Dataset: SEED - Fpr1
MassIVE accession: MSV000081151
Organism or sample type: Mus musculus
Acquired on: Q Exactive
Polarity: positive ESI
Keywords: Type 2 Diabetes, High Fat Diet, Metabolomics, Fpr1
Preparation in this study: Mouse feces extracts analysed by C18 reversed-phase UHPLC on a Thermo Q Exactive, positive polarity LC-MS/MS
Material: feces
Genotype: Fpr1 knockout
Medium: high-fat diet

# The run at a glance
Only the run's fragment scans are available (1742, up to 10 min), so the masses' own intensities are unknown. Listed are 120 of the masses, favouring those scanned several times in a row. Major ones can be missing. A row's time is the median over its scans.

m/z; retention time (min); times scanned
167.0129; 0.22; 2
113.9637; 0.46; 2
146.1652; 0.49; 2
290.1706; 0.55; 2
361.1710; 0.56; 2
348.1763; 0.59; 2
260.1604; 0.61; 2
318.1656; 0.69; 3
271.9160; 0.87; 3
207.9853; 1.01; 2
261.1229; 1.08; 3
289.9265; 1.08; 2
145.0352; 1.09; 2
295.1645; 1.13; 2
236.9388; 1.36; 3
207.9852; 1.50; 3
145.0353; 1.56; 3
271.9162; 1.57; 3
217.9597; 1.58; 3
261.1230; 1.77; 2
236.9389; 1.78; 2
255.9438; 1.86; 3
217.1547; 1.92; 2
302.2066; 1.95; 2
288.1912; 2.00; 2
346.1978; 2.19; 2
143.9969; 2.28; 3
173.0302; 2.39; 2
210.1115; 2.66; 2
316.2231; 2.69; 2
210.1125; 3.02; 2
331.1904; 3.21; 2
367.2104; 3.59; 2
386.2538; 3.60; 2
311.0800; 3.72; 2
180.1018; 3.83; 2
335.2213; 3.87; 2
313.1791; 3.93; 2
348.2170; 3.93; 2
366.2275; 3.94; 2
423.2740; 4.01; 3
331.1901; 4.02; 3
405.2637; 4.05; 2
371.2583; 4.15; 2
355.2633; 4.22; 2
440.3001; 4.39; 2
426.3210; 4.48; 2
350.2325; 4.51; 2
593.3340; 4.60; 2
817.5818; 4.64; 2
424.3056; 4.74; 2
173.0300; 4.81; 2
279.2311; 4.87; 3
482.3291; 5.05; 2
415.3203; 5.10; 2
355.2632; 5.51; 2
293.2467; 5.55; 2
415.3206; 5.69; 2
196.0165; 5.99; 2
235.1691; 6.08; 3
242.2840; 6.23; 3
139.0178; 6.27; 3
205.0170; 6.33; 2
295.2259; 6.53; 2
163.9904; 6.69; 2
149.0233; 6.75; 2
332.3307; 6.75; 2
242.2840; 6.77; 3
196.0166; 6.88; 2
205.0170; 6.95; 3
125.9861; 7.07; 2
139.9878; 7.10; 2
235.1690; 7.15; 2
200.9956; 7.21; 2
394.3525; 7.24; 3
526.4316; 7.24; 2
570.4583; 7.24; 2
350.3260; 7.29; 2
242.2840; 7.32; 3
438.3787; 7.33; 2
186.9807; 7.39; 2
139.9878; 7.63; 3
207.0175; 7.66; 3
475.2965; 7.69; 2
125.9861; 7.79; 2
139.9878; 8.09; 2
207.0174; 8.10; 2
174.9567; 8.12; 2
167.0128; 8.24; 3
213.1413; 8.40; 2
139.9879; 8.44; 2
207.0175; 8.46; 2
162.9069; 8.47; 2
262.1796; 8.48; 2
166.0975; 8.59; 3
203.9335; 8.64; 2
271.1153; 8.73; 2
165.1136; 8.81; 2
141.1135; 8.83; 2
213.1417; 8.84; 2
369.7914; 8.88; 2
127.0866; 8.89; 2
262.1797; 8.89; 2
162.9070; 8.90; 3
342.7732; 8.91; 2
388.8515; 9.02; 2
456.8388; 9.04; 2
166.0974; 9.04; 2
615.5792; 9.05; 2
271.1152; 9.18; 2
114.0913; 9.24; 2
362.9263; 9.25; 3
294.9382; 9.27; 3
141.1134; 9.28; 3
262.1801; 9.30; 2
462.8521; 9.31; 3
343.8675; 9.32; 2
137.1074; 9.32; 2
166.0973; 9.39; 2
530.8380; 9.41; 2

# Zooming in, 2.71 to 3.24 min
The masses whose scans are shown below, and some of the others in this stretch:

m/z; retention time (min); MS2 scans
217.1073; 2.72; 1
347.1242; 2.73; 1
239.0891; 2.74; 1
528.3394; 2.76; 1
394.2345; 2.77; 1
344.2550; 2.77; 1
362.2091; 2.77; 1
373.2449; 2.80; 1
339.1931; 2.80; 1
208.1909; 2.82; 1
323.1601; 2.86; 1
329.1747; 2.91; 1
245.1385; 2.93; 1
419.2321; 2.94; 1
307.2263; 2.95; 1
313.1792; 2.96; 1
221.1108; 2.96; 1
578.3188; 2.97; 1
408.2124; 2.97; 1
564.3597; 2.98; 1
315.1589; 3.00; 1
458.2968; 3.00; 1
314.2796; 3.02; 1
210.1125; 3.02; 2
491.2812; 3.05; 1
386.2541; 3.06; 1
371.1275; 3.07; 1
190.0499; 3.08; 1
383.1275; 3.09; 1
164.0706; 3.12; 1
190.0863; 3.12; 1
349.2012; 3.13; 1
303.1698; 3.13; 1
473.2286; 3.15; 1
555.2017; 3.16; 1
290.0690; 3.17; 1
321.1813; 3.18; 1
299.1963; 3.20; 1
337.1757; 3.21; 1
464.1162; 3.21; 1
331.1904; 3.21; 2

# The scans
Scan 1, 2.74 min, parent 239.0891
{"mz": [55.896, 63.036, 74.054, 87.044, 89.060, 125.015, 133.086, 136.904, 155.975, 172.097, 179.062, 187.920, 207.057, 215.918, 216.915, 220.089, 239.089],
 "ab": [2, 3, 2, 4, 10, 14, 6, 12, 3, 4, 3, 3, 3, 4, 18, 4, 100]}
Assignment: Composition C10H16NaO5+; not identified further. This ion alone may not settle the call.

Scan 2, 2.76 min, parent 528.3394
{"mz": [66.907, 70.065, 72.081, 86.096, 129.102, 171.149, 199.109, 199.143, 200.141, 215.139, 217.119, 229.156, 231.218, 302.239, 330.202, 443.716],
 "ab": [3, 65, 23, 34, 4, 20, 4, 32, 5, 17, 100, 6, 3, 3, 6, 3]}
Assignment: Likely formula C25H45N5O7 ([M+H]+, ion C25H46N5O7+). Likely class: Polypeptides.
Peak formulas, by exact mass: 70.065 C4H8N+; 72.081 C4H10N+; 86.096 C5H12N+; 171.149 C9H19N2O+; 199.143 C10H19N2O2+; 215.139 C10H19N2O3+; 217.119 C9H17N2O4+; 330.202 C15H28N3O5+ (loss of C10H18N2O2)

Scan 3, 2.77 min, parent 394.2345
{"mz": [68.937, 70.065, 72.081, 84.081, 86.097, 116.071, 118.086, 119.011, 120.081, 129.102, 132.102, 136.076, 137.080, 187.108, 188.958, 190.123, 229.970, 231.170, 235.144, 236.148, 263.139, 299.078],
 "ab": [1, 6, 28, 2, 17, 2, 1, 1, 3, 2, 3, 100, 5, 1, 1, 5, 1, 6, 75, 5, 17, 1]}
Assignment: Likely formula C20H31N3O5 ([M+H]+, ion C20H32N3O5+).
Peak formulas, by exact mass: 70.065 C4H8N+; 72.081 C4H10N+; 86.097 C5H12N+; 136.076 C8H10NO+; 190.123 C12H16NO+; 231.170 C11H23N2O3+ (loss of C9H9NO2); 235.144 C13H19N2O2+ (loss of C7H13NO3); 263.139 C14H19N2O3+ (loss of C6H13NO2)
Possible structures for C20H31N3O5 [M+H]+ (probability): Tyr-Val-Leu, CC(C)CC(NC(=O)C(NC(=O)C(N)Cc1ccc(O)cc1)C(C)C)C(=O)O 0.11; Tyr-Val-Ile, CCC(C)C(NC(=O)C(NC(=O)C(N)Cc1ccc(O)cc1)C(C)C)C(=O)O 0.07; other 0.82

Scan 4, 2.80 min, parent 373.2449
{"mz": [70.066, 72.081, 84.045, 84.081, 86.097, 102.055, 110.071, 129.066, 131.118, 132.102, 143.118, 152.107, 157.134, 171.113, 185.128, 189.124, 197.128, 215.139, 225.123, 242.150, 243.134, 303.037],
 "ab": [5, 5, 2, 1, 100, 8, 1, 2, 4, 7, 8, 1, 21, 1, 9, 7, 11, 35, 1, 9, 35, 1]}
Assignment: Likely formula C17H32N4O5 ([M+H]+, ion C17H33N4O5+). Likely class: Polypeptides.
Peak formulas, by exact mass: 70.066 C4H8N+; 72.081 C4H10N+; 86.097 C5H12N+; 102.055 C4H8NO2+; 132.102 C6H14NO2+; 143.118 C7H15N2O+; 157.134 C8H17N2O+; 185.128 C9H17N2O2+ (loss of C8H16N2O3); 189.124 C8H17N2O3+ (loss of C9H16N2O2); 197.128 C10H17N2O2+ (loss of C7H16N2O3); 215.139 C10H19N2O3+ (loss of C7H14N2O2); 242.150 C11H20N3O3+ (loss of C6H13NO2); 243.134 C11H19N2O4+ (loss of C6H14N2O)

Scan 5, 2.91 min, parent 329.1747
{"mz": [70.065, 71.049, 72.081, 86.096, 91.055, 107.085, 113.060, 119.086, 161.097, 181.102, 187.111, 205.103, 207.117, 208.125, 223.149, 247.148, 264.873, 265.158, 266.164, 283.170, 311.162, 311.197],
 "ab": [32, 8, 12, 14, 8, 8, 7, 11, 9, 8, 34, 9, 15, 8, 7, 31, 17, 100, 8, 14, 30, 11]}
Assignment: Neutral losses: CH2O2 to 283.170, CH2O2 + H2O to 265.158. Small ions: 119.086 C9H11+, 113.060 C6H9O2+, 107.085 C8H11+, 91.055 C7H7+, 86.096 C5H12N+, 72.081 C4H10N+, 71.049 C4H7O+, 70.065 C4H8N+. Possible markers: 70.065 (proline immonium).

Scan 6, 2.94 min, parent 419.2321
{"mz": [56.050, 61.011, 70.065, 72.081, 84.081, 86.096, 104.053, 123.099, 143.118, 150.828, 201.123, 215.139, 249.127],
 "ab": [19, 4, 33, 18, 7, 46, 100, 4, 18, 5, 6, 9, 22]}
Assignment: Likely formula C18H34N4O5S ([M+H]+, ion C18H35N4O5S+).
Peak formulas, by exact mass: 56.050 C3H6N+; 61.011 C2H5S+; 70.065 C4H8N+; 72.081 C4H10N+; 84.081 C5H10N+; 86.096 C5H12N+; 104.053 C4H10NS+; 143.118 C7H15N2O+; 201.123 C9H17N2O3+; 215.139 C10H19N2O3+; 249.127 C10H21N2O3S+ (loss of C8H14N2O2)

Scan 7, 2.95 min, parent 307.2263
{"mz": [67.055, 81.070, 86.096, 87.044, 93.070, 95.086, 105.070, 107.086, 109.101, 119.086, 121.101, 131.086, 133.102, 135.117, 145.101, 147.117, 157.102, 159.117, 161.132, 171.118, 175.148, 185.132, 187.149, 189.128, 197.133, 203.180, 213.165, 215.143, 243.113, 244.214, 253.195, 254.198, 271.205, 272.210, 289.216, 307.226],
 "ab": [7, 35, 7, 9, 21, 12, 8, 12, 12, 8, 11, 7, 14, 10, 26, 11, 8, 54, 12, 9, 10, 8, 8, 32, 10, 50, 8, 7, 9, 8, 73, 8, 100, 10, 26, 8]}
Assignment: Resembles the [M+H-H2O]+ spectrum of aphidicolin (CC1(CO)C(O)CCC2(C)C1CCC1CC3CC12CCC3(O)CO, m/z 321.2424); the precursor differs by -CH2. Ion formula C19H31O3+. The formula is firmer than the structure.
Peak formulas, by exact mass: 67.055 C5H7+; 81.070 C6H9+; 93.070 C7H9+; 95.086 C7H11+; 105.070 C8H9+; 107.086 C8H11+; 109.101 C8H13+ (loss of C11H18O3); 119.086 C9H11+ (loss of C10H20O3); 121.101 C9H13+ (loss of C10H18O3); 131.086 C10H11+ (loss of C9H20O3); 133.102 C10H13+ (loss of C9H18O3); 135.117 C10H15+ (loss of C9H16O3); 145.101 C11H13+ (loss of C8H18O3); 147.117 C11H15+ (loss of C8H16O3); 159.117 C12H15+ (loss of C7H16O3); 161.132 C12H17+ (loss of C7H14O3); 175.148 C13H19+ (loss of C6H12O3); 187.149 C14H19+ (loss of C5H12O3); 189.128 C13H17O+ (loss of C6H14O2); 253.195 C19H25+ (loss of 3 H2O); 271.205 C19H27O+ (loss of 2 H2O); 289.216 C19H29O2+ (loss of H2O); 307.226 C19H31O3+ precursor

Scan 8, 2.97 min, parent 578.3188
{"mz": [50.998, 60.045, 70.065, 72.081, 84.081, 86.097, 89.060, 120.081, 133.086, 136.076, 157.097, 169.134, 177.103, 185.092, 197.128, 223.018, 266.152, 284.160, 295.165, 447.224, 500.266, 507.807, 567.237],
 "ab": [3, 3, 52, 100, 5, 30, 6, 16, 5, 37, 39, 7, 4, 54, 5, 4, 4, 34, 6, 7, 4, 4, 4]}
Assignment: Likely formula C28H43N5O8 ([M+H]+, ion C28H44N5O8+). Likely class: Polypeptides.
Peak formulas, by exact mass: 70.065 C4H8N+; 72.081 C4H10N+; 84.081 C5H10N+; 86.097 C5H12N+; 120.081 C8H10N+; 136.076 C8H10NO+; 157.097 C7H13N2O2+; 169.134 C9H17N2O+; 177.103 C10H13N2O+; 185.092 C8H13N2O3+; 197.128 C10H17N2O2+; 284.160 C13H22N3O4+; 295.165 C15H23N2O4+; 447.224 C22H31N4O6+ (loss of C6H13NO2)

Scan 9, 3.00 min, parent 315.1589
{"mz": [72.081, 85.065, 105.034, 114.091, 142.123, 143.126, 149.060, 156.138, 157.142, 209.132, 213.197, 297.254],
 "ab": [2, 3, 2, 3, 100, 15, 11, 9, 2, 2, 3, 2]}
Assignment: Small ions: 156.138 C9H18NO+, 142.123 C8H16NO+.

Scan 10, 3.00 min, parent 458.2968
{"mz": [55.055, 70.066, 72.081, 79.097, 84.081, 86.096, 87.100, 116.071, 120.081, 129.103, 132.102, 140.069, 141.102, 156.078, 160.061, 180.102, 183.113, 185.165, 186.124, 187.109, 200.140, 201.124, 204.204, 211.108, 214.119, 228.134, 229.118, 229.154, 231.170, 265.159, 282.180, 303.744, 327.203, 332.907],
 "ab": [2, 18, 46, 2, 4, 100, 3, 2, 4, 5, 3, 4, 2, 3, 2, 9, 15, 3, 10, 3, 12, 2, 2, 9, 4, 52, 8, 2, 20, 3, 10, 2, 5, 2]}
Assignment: Likely formula C21H39N5O6 ([M+H]+, ion C21H40N5O6+).
Peak formulas, by exact mass: 70.066 C4H8N+; 72.081 C4H10N+; 86.096 C5H12N+; 129.103 C6H13N2O+; 180.102 C10H14NO2+; 183.113 C9H15N2O2+; 186.124 C8H16N3O2+; 200.140 C9H18N3O2+; 211.108 C10H15N2O3+; 214.119 C9H16N3O3+; 228.134 C10H18N3O3+; 229.118 C10H17N2O4+; 231.170 C11H23N2O3+; 282.180 C14H24N3O3+ (loss of C7H16N2O3); 327.203 C15H27N4O4+ (loss of C6H13NO2)

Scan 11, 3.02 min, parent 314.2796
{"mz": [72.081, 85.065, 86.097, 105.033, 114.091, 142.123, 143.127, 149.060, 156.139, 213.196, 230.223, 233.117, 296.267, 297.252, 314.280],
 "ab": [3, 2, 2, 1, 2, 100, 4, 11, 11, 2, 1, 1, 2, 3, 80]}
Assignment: Ion C17H36N3O2+; neutral C17H35N3O2, RDBE 2; structure open.
Peak formulas, by exact mass: 142.123 C8H16NO+ (loss of C9H20N2O); 149.060 C9H9O2+; 156.139 C9H18NO+ (loss of C8H18N2O); 314.280 C17H36N3O2+ precursor

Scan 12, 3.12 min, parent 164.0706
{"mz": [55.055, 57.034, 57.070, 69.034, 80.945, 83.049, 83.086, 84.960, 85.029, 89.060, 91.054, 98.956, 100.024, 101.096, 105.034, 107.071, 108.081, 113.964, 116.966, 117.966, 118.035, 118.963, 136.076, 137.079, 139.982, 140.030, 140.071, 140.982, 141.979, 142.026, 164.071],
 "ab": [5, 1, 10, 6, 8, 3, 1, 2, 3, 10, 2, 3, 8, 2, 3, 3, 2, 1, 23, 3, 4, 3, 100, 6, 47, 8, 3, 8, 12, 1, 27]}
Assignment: Composition C9H10NO2+; not identified further. This ion alone may not settle the call.
Peak formulas, by exact mass: 55.055 C4H7+ (loss of C5H3NO2); 69.034 C4H5O+ (loss of C5H5NO); 136.076 C8H10NO+ (loss of CO); 164.071 C9H10NO2+ precursor

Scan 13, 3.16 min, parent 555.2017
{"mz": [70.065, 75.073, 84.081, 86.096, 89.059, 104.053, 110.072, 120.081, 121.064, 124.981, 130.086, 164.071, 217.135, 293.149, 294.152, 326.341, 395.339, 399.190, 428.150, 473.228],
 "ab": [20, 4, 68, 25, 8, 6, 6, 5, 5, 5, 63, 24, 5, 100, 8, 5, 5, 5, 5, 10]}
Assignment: Small ions: 130.086 C6H12NO2+, 120.081 C8H10N+, 89.059 C4H9O2+, 86.096 C5H12N+, 84.081 C5H10N+, 70.065 C4H8N+. Possible markers: 86.096 (leucine or isoleucine immonium), 84.081 (lysine or pipecolate immonium), 70.065 (proline immonium).

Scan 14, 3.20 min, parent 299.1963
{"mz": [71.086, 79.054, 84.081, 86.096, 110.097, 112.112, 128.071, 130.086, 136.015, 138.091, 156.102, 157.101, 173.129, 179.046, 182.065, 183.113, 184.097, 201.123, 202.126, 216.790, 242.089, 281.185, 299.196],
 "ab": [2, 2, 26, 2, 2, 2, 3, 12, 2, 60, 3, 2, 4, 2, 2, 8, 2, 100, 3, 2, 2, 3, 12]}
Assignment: Ion formula probably C15H27N2O4+. Likely class: Carboxylic acids and derivatives.
Peak formulas, by exact mass: 84.081 C5H10N+; 130.086 C6H12NO2+ (loss of C9H15NO2); 138.091 C8H12NO+ (loss of C7H15NO3); 183.113 C9H15N2O2+ (loss of C6H12O2); 201.123 C9H17N2O3+ (loss of C6H10O); 299.196 C15H27N2O4+ precursor

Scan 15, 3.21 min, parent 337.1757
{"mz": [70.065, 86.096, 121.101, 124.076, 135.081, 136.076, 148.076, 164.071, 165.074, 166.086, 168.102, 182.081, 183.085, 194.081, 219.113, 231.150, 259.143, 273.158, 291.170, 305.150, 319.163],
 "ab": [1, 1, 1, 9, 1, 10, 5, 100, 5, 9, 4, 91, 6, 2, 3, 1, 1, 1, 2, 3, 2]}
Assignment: Likely formula C17H24N2O5 ([M+H]+, ion C17H25N2O5+).
Peak formulas, by exact mass: 124.076 C7H10NO+; 136.076 C8H10NO+; 148.076 C9H10NO+ (loss of C8H15NO4); 164.071 C9H10NO2+ (loss of C8H15NO3); 166.086 C9H12NO2+ (loss of C8H13NO3); 182.081 C9H12NO3+ (loss of C8H13NO2)

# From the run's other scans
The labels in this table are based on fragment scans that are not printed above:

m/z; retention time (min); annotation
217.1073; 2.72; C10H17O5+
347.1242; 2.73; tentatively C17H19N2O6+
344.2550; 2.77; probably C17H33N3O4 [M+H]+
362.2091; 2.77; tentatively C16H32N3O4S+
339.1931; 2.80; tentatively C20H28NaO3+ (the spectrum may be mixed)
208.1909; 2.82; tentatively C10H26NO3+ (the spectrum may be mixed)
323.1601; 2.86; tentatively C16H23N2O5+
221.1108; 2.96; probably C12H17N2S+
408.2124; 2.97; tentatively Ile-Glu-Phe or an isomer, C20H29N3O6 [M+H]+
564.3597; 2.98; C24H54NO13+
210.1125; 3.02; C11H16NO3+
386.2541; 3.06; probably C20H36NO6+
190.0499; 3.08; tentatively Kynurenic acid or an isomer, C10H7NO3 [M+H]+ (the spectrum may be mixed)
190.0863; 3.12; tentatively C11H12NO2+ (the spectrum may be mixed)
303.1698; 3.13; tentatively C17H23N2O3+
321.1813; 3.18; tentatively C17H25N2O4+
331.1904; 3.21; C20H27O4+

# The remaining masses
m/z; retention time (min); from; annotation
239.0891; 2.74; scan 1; probably C10H16NaO5+
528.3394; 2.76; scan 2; probably C25H45N5O7 [M+H]+
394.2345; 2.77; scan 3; probably C20H31N3O5 [M+H]+
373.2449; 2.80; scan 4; probably C17H32N4O5 [M+H]+
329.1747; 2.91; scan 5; unknown
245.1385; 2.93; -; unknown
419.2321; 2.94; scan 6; probably C18H34N4O5S [M+H]+
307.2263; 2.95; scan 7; C19H31O3+
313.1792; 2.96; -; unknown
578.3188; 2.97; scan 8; probably C28H43N5O8 [M+H]+
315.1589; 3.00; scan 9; unknown
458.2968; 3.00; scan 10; probably C21H39N5O6 [M+H]+
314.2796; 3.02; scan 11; C17H36N3O2+
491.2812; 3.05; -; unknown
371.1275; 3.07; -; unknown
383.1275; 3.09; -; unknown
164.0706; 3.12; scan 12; probably C9H10NO2+
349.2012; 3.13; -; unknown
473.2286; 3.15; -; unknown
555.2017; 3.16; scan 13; unknown
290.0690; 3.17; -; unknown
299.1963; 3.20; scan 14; tentatively C15H27N2O4+
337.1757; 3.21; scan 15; probably C17H24N2O5 [M+H]+
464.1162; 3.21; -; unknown